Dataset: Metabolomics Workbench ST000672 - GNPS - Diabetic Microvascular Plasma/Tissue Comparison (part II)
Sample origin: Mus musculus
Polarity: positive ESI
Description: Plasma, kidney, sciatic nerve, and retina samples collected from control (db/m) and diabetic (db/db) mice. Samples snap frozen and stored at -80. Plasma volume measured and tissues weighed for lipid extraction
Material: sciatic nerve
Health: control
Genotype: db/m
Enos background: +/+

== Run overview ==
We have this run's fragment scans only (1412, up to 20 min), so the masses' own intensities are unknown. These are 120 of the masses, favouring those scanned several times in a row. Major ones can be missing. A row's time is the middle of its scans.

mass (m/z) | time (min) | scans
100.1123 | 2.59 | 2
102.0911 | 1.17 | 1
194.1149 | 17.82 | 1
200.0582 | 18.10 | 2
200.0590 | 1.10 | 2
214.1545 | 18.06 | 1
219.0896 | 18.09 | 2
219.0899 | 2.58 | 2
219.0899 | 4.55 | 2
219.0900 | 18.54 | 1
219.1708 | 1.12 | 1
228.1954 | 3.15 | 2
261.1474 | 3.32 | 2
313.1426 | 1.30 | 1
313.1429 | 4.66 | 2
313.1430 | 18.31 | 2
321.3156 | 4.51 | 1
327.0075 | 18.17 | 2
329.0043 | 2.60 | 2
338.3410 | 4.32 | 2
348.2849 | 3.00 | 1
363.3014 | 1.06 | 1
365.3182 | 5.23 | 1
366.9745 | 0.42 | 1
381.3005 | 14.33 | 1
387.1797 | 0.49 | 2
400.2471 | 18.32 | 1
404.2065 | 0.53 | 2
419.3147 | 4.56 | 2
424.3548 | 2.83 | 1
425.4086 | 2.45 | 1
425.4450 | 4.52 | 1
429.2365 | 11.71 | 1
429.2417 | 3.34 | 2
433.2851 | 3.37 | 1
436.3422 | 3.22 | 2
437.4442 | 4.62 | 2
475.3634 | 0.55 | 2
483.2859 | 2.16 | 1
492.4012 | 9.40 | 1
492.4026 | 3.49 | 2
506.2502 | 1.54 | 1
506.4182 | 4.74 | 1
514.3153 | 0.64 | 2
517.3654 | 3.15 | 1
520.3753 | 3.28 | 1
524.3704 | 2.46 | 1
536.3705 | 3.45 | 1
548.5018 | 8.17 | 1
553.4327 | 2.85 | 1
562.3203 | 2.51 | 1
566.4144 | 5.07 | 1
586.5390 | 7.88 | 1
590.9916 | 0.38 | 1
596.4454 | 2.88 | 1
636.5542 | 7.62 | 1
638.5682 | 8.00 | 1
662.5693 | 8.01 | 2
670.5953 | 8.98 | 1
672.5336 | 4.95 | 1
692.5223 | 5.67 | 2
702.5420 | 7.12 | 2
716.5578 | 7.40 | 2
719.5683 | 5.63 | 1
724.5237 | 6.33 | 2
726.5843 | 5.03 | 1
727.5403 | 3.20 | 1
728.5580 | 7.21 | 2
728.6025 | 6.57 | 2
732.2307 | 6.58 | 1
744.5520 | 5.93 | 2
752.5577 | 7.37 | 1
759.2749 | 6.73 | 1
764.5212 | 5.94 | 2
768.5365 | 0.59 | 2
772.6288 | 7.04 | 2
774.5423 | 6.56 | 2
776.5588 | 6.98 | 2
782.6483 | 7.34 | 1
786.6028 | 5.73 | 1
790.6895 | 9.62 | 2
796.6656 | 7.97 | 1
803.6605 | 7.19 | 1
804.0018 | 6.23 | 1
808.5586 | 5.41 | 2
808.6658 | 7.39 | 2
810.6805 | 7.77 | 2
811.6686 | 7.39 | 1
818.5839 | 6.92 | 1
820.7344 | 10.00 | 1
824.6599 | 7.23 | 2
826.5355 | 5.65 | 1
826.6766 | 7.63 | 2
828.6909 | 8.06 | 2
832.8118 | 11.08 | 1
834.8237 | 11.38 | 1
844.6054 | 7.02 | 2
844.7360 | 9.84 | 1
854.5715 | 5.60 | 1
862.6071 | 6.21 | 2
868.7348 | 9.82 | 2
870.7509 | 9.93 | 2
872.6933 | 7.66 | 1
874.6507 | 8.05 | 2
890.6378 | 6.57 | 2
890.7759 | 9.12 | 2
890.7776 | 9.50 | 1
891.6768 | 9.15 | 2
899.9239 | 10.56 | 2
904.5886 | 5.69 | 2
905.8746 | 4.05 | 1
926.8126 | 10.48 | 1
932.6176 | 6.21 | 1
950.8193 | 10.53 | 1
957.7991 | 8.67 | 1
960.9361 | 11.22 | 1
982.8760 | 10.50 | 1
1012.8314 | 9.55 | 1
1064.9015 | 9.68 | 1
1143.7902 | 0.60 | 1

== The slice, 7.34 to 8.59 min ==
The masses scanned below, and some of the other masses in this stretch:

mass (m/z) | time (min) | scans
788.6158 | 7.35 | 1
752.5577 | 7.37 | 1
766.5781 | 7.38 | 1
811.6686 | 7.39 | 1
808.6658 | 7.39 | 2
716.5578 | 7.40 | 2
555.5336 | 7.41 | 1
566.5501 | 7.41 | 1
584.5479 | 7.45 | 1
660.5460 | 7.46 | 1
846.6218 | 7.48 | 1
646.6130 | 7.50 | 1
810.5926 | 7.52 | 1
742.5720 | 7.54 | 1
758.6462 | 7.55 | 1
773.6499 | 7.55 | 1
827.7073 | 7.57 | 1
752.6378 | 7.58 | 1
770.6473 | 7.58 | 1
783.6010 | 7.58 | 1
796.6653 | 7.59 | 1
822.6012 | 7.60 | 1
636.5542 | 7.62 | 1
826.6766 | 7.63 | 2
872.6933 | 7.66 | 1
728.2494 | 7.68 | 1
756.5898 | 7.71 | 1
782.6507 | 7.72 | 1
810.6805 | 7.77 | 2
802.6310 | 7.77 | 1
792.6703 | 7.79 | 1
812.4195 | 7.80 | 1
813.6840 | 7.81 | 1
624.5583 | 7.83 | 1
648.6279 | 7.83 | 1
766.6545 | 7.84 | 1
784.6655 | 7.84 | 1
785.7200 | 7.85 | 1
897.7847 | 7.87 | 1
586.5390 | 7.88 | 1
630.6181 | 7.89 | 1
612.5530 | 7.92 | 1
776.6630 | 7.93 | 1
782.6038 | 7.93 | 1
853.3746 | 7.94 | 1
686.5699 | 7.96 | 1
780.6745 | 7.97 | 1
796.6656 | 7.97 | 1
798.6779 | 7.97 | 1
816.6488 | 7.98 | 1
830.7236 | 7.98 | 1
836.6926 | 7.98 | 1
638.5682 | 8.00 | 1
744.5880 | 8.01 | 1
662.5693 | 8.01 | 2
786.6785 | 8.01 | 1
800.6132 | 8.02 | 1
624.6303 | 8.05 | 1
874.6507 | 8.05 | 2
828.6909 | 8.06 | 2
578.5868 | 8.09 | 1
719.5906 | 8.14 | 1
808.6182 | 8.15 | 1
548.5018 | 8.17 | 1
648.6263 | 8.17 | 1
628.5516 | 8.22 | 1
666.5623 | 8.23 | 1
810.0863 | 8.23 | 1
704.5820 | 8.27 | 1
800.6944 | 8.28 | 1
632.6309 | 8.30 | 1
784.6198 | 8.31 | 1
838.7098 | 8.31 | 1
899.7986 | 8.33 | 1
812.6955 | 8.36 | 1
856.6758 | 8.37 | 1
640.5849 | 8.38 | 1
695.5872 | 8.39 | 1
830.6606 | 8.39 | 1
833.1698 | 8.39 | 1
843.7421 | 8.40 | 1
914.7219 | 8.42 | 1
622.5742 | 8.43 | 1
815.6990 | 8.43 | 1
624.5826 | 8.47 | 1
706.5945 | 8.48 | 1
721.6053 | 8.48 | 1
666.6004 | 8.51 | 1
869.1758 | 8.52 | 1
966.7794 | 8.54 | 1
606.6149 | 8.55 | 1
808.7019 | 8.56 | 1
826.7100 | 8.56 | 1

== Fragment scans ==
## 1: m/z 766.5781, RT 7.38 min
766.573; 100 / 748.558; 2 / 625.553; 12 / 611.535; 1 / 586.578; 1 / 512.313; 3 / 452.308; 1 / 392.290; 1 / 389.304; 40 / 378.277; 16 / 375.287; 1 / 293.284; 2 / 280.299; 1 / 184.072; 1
Ion formula C44H81NO7P+; adduct and structure open. Estimated probability 0.99. Likely class: Glycerophospholipids.
Peak formulas, by exact mass: 766.573 = C44H81NO7P+ precursor; 625.553 = C42H73O3+; 512.313 = C27H47NO6P+; 389.304 = C25H41O3+

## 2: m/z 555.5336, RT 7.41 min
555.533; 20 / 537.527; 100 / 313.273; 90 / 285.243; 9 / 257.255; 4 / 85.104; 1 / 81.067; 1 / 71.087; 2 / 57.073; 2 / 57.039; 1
Ion formula C35H71O4+; adduct and structure open. Estimated probability 1.00. Likely class: Glycerolipids.
Peak formulas, by exact mass: 555.533 = C35H71O4+ precursor; 537.527 = C35H69O3+; 313.273 = C19H37O3+; 285.243 = C17H33O3+

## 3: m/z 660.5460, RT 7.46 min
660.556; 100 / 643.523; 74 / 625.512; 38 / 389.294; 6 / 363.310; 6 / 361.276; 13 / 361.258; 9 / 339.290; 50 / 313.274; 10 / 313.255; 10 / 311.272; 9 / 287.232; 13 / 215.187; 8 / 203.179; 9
Ion formula C41H72NO5+; adduct and structure open. Estimated probability 0.93. Likely class: Glycerolipids. The selected precursor is its M+2 isotope peak.

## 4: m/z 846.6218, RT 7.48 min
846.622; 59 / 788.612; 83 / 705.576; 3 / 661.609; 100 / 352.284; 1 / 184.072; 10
Level 3: PS 40:1 | C46H88NO10P | [M+H]+. Only the total of carbons and double bonds is known.
Peak formulas, by exact mass: 846.622 = C46H89NO10P+ precursor; 788.612 = C44H87NO8P+

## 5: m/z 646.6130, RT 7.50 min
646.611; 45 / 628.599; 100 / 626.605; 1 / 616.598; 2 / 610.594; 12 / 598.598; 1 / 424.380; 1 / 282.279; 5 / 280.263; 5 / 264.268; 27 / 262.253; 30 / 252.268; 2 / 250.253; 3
Ion formula C42H80NO3+; adduct and structure open.

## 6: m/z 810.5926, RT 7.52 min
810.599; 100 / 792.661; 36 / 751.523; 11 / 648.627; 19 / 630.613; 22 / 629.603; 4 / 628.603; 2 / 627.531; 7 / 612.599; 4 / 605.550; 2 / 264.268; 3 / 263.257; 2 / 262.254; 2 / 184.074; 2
Ion formula probably C44H86NNaO8P+. Another ion of the same compound would help confirm this. Estimated probability 0.79.
Peak formulas, by exact mass: 810.599 = C44H86NNaO8P+ precursor; 751.523 = C41H77NaO8P+; 629.603 = C39H82O3P+; 262.254 = C18H32N+

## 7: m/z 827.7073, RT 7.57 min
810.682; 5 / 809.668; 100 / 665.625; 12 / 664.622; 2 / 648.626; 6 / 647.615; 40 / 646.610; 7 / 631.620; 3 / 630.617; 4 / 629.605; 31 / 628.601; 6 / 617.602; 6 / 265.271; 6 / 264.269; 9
Ion formula probably C48H95N2O8+. Another ion of the same compound would help confirm this.

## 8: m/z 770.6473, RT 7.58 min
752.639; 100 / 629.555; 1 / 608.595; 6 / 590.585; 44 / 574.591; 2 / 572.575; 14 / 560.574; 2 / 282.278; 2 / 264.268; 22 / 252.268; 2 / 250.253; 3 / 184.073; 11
C45H88NO8+; most likely C45H87NO8 as [M+H]+. No structure assigned. Estimated probability 0.99. Likely class: Sphingolipids.
Peak formulas, by exact mass: 752.639 = C45H86NO7+; 608.595 = C39H78NO3+; 590.585 = C39H76NO2+; 572.575 = C39H74NO+; 264.268 = C18H34N+

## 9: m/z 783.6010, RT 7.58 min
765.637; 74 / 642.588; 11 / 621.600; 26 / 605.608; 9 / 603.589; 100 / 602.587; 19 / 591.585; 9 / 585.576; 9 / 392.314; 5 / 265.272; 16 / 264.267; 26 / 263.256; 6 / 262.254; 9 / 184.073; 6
Ion formula probably C44H84N2O7P+. Another ion of the same compound would help confirm this. Estimated probability 0.88.
Peak formulas, by exact mass: 602.587 = C40H76NO2+; 264.267 = C18H34N+; 262.254 = C18H32N+; 184.073 = C5H15NO4P+

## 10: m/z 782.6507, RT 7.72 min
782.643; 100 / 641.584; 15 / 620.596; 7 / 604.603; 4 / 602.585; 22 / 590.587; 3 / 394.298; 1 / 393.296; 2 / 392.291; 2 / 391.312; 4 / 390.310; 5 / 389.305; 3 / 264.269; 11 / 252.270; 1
Level 3: HexCer 18:1;O2/22:1 | C46H87NO8 | [M+H]+. Double-bond positions are not determined.
Peak formulas, by exact mass: 782.643 = C46H88NO8+ precursor; 641.584 = C43H77O3+; 620.596 = C40H78NO3+; 604.603 = C40H78NO2+; 602.585 = C40H76NO2+; 590.587 = C39H76NO2+; 389.305 = C25H41O3+; 264.269 = C18H34N+; 252.270 = C17H34N+

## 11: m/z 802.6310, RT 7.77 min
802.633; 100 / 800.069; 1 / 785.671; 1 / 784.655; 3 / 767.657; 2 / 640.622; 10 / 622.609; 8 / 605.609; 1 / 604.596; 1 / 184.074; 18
[M+H]+ of PC 37:1, C45H88NO8P (rule-based lipid annotation).
Peak formulas, by exact mass: 802.633 = C45H89NO8P+ precursor; 640.622 = C40H82NO4+; 184.074 = C5H15NO4P+

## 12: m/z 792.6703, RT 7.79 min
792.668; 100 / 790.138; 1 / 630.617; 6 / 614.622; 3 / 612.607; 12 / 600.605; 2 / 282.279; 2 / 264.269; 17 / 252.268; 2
A weak lead: HexCer 42:2;O2, C48H91NO8, [M+H-H2O]+. Estimated probability 0.60.
Peak formulas, by exact mass: 792.668 = C48H90NO7+ precursor; 630.617 = C42H80NO2+; 614.622 = C42H80NO+; 612.607 = C42H78NO+; 600.605 = C41H78NO+; 282.279 = C18H36NO+; 264.269 = C18H34N+; 252.268 = C17H34N+

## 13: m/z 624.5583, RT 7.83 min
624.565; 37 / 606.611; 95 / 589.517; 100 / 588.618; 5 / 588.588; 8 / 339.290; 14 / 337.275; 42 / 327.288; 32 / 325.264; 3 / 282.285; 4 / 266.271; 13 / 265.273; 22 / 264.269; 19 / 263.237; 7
C38H74NO5+; most likely C38H70O5 as [M+NH4]+. No structure assigned. Estimated probability 0.98. Likely class: Glycerolipids.
Peak formulas, by exact mass: 589.517 = C38H69O4+; 339.290 = C21H39O3+; 337.275 = C21H37O3+; 327.288 = C20H39O3+; 264.269 = C18H34N+; 263.237 = C18H31O+

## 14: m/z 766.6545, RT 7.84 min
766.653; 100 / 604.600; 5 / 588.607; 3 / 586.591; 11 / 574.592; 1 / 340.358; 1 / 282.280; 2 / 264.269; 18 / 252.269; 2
Ion formula C46H88NO7+; adduct and structure open. Estimated probability 0.96.
Peak formulas, by exact mass: 766.653 = C46H88NO7+ precursor; 604.600 = C40H78NO2+; 588.607 = C40H78NO+; 586.591 = C40H76NO+; 574.592 = C39H76NO+; 282.280 = C18H36NO+; 264.269 = C18H34N+; 252.269 = C17H34N+

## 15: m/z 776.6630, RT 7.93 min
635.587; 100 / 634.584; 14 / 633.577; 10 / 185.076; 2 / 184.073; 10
C43H91N3O6P+; most likely C43H87N2O6P as [M+NH4]+. No structure assigned. Estimated probability 0.82.

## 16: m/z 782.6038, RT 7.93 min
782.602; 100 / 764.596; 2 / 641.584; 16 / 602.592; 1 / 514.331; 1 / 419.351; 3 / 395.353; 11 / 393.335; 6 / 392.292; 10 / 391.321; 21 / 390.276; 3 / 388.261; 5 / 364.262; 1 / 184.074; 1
C45H85NO7P+; most likely C45H84NO7P as [M+H]+. No structure assigned. Estimated probability 0.99. Likely class: Glycerophospholipids.
Peak formulas, by exact mass: 782.602 = C45H85NO7P+ precursor; 764.596 = C45H83NO6P+; 641.584 = C43H77O3+; 514.331 = C27H49NO6P+; 419.351 = C27H47O3+; 395.353 = C25H47O3+; 393.335 = C25H45O3+; 392.292 = C20H43NO4P+; 391.321 = C25H43O3+; 390.276 = C20H41NO4P+; 184.074 = C5H15NO4P+

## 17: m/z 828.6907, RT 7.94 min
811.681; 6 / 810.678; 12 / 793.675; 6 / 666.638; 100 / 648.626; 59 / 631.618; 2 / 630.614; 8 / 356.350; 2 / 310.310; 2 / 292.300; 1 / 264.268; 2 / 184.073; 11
C48H94NO9+; most likely C48H93NO9 as [M+H]+. No structure assigned. Estimated probability 0.98. Likely class: Sphingolipids.
Peak formulas, by exact mass: 810.678 = C48H92NO8+; 666.638 = C42H84NO4+; 648.626 = C42H82NO3+

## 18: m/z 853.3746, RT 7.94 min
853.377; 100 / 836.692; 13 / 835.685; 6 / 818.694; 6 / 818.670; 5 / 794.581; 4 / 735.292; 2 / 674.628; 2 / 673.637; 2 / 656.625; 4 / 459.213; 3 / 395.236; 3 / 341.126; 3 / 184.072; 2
Ion formula probably C53H59O6P2+.

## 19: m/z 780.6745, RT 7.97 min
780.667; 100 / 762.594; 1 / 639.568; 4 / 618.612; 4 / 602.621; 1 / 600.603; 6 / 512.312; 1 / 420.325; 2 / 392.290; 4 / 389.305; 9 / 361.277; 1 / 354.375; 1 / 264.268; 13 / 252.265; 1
C47H90NO7+; most likely C47H91NO8 as [M+H-H2O]+. No structure assigned. Estimated probability 0.91.
Peak formulas, by exact mass: 780.667 = C47H90NO7+ precursor; 618.612 = C45H78+•; 602.621 = C41H80NO+; 420.325 = C29H42NO+; 392.290 = C24H40O4+•; 389.305 = C25H41O3+; 361.277 = C26H35N+•; 354.375 = C23H48NO+; 264.268 = C18H34N+

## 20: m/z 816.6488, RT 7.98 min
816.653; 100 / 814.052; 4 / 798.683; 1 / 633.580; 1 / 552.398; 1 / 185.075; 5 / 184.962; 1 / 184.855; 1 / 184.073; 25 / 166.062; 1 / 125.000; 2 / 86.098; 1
phosphatidylcholine; PC 38:1; C46H90NO8P; [M+H]+.
Peak formulas, by exact mass: 816.653 = C46H91NO8P+ precursor; 184.073 = C5H15NO4P+; 125.000 = C2H6O4P+

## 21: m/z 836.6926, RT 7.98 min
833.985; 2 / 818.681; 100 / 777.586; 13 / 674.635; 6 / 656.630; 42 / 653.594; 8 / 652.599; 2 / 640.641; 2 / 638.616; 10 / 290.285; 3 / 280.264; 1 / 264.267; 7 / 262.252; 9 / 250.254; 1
Ion formula C50H94NO8+; adduct and structure open.

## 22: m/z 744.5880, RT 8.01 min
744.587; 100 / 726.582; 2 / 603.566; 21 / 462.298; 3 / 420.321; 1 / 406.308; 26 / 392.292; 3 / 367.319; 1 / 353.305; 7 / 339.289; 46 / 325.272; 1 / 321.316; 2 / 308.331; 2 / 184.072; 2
C42H83NO7P+; most likely C42H82NO7P as [M+H]+. No structure assigned. Estimated probability 0.99. Likely class: Glycerophospholipids.
Peak formulas, by exact mass: 744.587 = C42H83NO7P+ precursor; 726.582 = C42H81NO6P+; 462.298 = C23H45NO6P+; 406.308 = C21H45NO4P+; 392.292 = C20H43NO4P+; 353.305 = C22H41O3+; 339.289 = C21H39O3+; 321.316 = C22H41O+; 308.331 = C21H42N+

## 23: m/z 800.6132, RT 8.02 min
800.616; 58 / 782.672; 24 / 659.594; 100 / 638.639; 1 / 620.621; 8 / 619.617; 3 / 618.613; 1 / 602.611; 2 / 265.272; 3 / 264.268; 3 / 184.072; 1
Fragments are those of a phosphatidylethanolamine. Mass fits PE 40:2, C45H86NO8P, as [M+H]+. Only the total of carbons and double bonds is known.

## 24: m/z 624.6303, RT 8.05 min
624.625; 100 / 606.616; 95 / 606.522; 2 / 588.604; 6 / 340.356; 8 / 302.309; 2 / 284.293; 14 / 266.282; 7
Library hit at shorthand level: Cer 40:0;O2 | C40H81NO3 | [M+H]+. Compound class: ceramide.
Peak formulas, by exact mass: 624.625 = C40H82NO3+ precursor; 606.616 = C40H80NO2+; 588.604 = C40H78NO+; 340.356 = C22H46NO+; 284.293 = C18H38NO+

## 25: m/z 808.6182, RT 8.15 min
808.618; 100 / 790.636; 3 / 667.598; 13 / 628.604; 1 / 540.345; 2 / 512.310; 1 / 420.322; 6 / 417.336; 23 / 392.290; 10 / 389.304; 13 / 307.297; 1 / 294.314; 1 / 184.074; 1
Ion formula C47H87NO7P+; adduct and structure open. Estimated probability 0.99. Likely class: Glycerophospholipids.
Peak formulas, by exact mass: 808.618 = C47H87NO7P+ precursor; 540.345 = C29H51NO6P+; 420.322 = C22H47NO4P+; 417.336 = C27H45O3+; 392.290 = C20H43NO4P+; 389.304 = C25H41O3+; 184.074 = C5H15NO4P+

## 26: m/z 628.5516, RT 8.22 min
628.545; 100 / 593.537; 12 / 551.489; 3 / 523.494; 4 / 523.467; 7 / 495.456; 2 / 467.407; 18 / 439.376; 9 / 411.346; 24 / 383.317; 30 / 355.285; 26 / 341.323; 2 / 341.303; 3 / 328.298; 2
Precursor ion composition C37H74NO6+; no structure assigned.
Peak formulas, by exact mass: 628.545 = C37H74NO6+ precursor; 495.456 = C35H59O+; 467.407 = C29H55O4+; 439.376 = C27H51O4+; 411.346 = C25H47O4+; 383.317 = C23H43O4+; 355.285 = C21H39O4+; 341.323 = C25H41+; 328.298 = C23H38N+

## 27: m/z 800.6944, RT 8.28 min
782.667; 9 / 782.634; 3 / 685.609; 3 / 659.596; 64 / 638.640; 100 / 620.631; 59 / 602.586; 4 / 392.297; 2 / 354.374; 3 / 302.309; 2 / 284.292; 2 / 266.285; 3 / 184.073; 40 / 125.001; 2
Losses from the precursor: C6H10O5 to 638.640, C6H12O6 to 620.631. Formula: undetermined. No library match. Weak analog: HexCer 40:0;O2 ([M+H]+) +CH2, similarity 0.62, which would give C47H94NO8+.

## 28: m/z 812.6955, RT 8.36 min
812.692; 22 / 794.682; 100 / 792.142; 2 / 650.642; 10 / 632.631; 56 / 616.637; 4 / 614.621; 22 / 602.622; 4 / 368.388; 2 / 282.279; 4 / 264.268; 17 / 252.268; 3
Ion formula C48H94NO8+; adduct and structure open. Estimated probability 1.00. Likely class: Sphingolipids.
Peak formulas, by exact mass: 812.692 = C48H94NO8+ precursor; 794.682 = C48H92NO7+; 650.642 = C42H84NO3+; 632.631 = C42H82NO2+; 616.637 = C42H82NO+; 614.621 = C42H80NO+; 282.279 = C18H36NO+; 264.268 = C18H34N+

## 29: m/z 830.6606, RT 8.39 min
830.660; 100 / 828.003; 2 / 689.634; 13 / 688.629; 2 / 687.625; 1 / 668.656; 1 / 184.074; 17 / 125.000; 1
Ion formula C47H93NO8P+; adduct and structure open. Estimated probability 0.97. Likely class: Glycerophospholipids.
Peak formulas, by exact mass: 830.660 = C47H93NO8P+ precursor; 184.074 = C5H15NO4P+; 125.000 = C2H6O4P+

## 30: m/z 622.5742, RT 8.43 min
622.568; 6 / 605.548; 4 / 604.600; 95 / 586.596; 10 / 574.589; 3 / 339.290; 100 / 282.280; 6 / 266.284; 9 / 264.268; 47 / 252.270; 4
Ion formula C39H76NO4+; adduct and structure open. Estimated probability 0.98. Likely class: Glycerolipids.
Peak formulas, by exact mass: 339.290 = C21H39O3+; 282.280 = C18H36NO+; 266.284 = C18H36N+; 264.268 = C18H34N+

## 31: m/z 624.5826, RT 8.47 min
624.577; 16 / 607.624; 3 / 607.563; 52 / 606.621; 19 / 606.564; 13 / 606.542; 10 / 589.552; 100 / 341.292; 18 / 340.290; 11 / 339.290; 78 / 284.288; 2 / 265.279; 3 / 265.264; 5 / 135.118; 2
Ion formula probably C39H76NO4+. The selected precursor is its M+2 isotope peak.

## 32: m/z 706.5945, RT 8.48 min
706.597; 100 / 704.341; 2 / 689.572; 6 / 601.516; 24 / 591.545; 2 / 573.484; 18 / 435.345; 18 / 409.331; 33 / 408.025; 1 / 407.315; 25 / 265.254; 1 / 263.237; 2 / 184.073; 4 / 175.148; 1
Level 3: TG 40:3 | C43H76O6 | [M+NH4]+.
Peak formulas, by exact mass: 706.597 = C43H80NO6+ precursor; 689.572 = C43H77O6+; 601.516 = C39H69O4+; 435.345 = C27H47O4+; 409.331 = C25H45O4+; 407.315 = C25H43O4+; 263.237 = C18H31O+

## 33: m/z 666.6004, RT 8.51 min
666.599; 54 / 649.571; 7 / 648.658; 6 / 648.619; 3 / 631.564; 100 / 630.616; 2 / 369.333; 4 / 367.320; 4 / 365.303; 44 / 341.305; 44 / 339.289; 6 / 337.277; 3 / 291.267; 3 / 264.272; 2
Level 3: DG 18:0_20:2 | C41H76O5 | [M+NH4]+.
Peak formulas, by exact mass: 666.599 = C41H80NO5+ precursor; 631.564 = C41H75O4+; 367.320 = C23H43O3+; 365.303 = C23H41O3+; 341.305 = C21H41O3+; 339.289 = C21H39O3+

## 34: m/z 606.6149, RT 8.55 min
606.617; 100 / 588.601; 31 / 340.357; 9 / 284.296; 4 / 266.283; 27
Ion formula C40H80NO2+; adduct and structure open. Estimated probability 1.00. Likely class: Sphingolipids.
Candidates for C40H79NO2 [M+H]+, with the chance of each: 0.43 N-[(E,2S,3R)-3-hydroxyoctadec-4-en-2-yl]docosanamide, CCCCCCCCCCCCCC=CC(O)C(C)NC(=O)CCCCCCCCCCCCCCCCCCCCC; 0.03 CCCCCCCCCCCCCC=CC(O)CCNC(=O)CCCCCCCCCCCCCCCCCCCCC (in silico); 0.03 CCCCCCCCCCCCCC=CCC(CO)NC(=O)CCCCCCCCCCCCCCCCCCCCC (in silico); 0.51 not listed
Peak formulas, by exact mass: 606.617 = C40H80NO2+ precursor; 340.357 = C22H46NO+; 284.296 = C18H38NO+; 266.283 = C18H36N+

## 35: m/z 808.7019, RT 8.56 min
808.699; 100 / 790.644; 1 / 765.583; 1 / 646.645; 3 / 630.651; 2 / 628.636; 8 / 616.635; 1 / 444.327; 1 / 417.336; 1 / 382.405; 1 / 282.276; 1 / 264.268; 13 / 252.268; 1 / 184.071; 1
C49H94NO7+; most likely C49H95NO8 as [M+H-H2O]+. No structure assigned. Estimated probability 0.98. Likely class: Sphingolipids.
Peak formulas, by exact mass: 808.699 = C49H94NO7+ precursor; 646.645 = C47H82+•; 630.651 = C43H84NO+; 628.636 = C43H82NO+; 417.336 = C27H45O3+; 382.405 = C25H52NO+; 264.268 = C18H34N+; 252.268 = C17H34N+

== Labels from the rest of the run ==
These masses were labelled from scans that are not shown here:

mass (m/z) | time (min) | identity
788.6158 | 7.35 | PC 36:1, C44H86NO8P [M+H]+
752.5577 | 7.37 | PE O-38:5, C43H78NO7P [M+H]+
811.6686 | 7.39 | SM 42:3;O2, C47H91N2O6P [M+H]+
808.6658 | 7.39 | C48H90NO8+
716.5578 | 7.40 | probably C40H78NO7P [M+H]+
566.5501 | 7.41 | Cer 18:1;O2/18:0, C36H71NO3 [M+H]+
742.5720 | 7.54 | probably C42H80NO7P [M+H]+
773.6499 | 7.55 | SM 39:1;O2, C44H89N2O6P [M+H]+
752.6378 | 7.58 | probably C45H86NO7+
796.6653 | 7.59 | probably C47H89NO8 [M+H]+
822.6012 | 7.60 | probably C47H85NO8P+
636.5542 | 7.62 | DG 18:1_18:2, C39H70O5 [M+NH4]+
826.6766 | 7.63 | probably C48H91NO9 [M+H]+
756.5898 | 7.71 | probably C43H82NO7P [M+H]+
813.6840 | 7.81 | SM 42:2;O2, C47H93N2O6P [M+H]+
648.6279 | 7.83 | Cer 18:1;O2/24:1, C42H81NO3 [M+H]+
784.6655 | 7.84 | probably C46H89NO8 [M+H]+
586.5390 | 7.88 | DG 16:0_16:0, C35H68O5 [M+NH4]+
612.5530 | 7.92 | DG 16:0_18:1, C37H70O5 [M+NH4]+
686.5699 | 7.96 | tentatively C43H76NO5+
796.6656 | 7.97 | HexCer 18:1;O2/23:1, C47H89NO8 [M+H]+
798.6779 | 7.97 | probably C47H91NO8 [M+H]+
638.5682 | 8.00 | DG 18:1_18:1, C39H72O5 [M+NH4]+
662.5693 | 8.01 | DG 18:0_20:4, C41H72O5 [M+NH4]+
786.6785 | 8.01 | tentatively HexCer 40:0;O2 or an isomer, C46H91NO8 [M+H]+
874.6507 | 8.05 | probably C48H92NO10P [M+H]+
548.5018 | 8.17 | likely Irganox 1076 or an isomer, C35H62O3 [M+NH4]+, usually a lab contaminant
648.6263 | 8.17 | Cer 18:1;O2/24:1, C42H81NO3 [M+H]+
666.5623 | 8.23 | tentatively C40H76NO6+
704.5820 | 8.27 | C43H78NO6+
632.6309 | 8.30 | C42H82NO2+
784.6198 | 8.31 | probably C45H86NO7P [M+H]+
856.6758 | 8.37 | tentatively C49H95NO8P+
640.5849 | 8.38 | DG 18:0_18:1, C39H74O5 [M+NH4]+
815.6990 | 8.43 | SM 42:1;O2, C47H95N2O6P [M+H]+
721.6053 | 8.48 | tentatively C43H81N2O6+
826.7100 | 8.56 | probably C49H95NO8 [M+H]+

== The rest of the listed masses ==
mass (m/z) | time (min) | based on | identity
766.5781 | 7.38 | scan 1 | C44H81NO7P+
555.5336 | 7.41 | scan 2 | C35H71O4+
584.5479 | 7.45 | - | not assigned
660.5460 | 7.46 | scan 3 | perhaps an isotope peak of C41H72NO5+
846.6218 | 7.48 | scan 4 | PS 40:1, C46H88NO10P [M+H]+
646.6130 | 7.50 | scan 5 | probably C42H80NO3+
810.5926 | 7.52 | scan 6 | tentatively C44H86NNaO8P+
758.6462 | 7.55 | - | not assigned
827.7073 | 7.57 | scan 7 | tentatively C48H95N2O8+
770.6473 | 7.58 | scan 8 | probably C45H87NO8 [M+H]+
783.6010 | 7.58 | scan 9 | tentatively C44H84N2O7P+
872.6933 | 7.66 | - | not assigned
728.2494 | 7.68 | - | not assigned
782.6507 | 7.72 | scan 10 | HexCer 18:1;O2/22:1, C46H87NO8 [M+H]+
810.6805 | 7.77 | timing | probably [M+H]+ of the molecule that gives 792.6703 (tentatively HexCer 42:2;O2)
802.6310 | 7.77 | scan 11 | PC 37:1, C45H88NO8P [M+H]+
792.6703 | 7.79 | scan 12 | tentatively HexCer 42:2;O2, C48H91NO8 [M+H-H2O]+
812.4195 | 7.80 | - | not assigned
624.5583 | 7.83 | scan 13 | probably C38H70O5 [M+NH4]+
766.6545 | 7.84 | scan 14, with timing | probably [M+H-H2O]+ of the molecule that gives 784.6655 (C46H89NO8)
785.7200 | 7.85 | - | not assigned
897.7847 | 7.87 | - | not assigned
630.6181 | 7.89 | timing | probably [M+H-H2O]+ of the molecule that gives 648.6279 (Cer 18:1;O2/24:1)
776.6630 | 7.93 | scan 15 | probably C43H87N2O6P [M+NH4]+
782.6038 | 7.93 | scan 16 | probably C45H84NO7P [M+H]+
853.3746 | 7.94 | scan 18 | tentatively C53H59O6P2+
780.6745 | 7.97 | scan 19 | probably C47H91NO8 [M+H-H2O]+
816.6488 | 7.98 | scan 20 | PC 38:1, C46H90NO8P [M+H]+
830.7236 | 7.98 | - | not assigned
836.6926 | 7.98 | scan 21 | probably C50H94NO8+
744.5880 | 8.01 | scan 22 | probably C42H82NO7P [M+H]+
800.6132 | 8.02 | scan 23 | PE 40:2, C45H86NO8P [M+H]+
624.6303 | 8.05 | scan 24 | putatively Cer 40:0;O2, C40H81NO3 [M+H]+
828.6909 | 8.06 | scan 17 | probably C48H93NO9 [M+H]+
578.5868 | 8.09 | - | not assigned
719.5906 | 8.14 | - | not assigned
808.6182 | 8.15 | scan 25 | C47H87NO7P+
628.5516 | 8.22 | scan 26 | C37H74NO6+
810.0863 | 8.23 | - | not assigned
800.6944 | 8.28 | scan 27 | not assigned
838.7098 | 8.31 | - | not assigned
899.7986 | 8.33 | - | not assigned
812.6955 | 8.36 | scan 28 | C48H94NO8+
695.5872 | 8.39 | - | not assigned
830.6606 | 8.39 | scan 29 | C47H93NO8P+
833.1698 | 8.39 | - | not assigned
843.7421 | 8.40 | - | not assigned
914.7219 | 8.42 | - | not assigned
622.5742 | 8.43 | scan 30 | C39H76NO4+
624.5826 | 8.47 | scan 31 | perhaps an isotope peak of C39H76NO4+
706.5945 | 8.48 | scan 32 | TG 40:3, C43H76O6 [M+NH4]+
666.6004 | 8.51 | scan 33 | DG 18:0_20:2, C41H76O5 [M+NH4]+
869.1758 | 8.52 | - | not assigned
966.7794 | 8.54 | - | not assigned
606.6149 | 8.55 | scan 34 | C40H80NO2+
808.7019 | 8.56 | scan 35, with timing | probably [M+H-H2O]+ of the molecule that gives 826.7100 (C49H95NO8)

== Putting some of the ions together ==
- At 7.79 min, 2 masses probably come from one molecule, tentatively HexCer 42:2;O2 (C48H91NO8): 792.6703 [M+H-H2O]+ and 810.6805 [M+H]+.
- At 7.83 min, 2 masses probably come from one molecule, Cer 18:1;O2/24:1 (C42H81NO3): 648.6279 [M+H]+ and 630.6181 [M+H-H2O]+.
- At 7.84 min, 2 masses probably come from one molecule, C46H89NO8: 784.6655 [M+H]+ and 766.6545 [M+H-H2O]+.
- At 8.56 min, 2 masses probably come from one molecule, C49H95NO8: 826.7100 [M+H]+ and 808.7019 [M+H-H2O]+.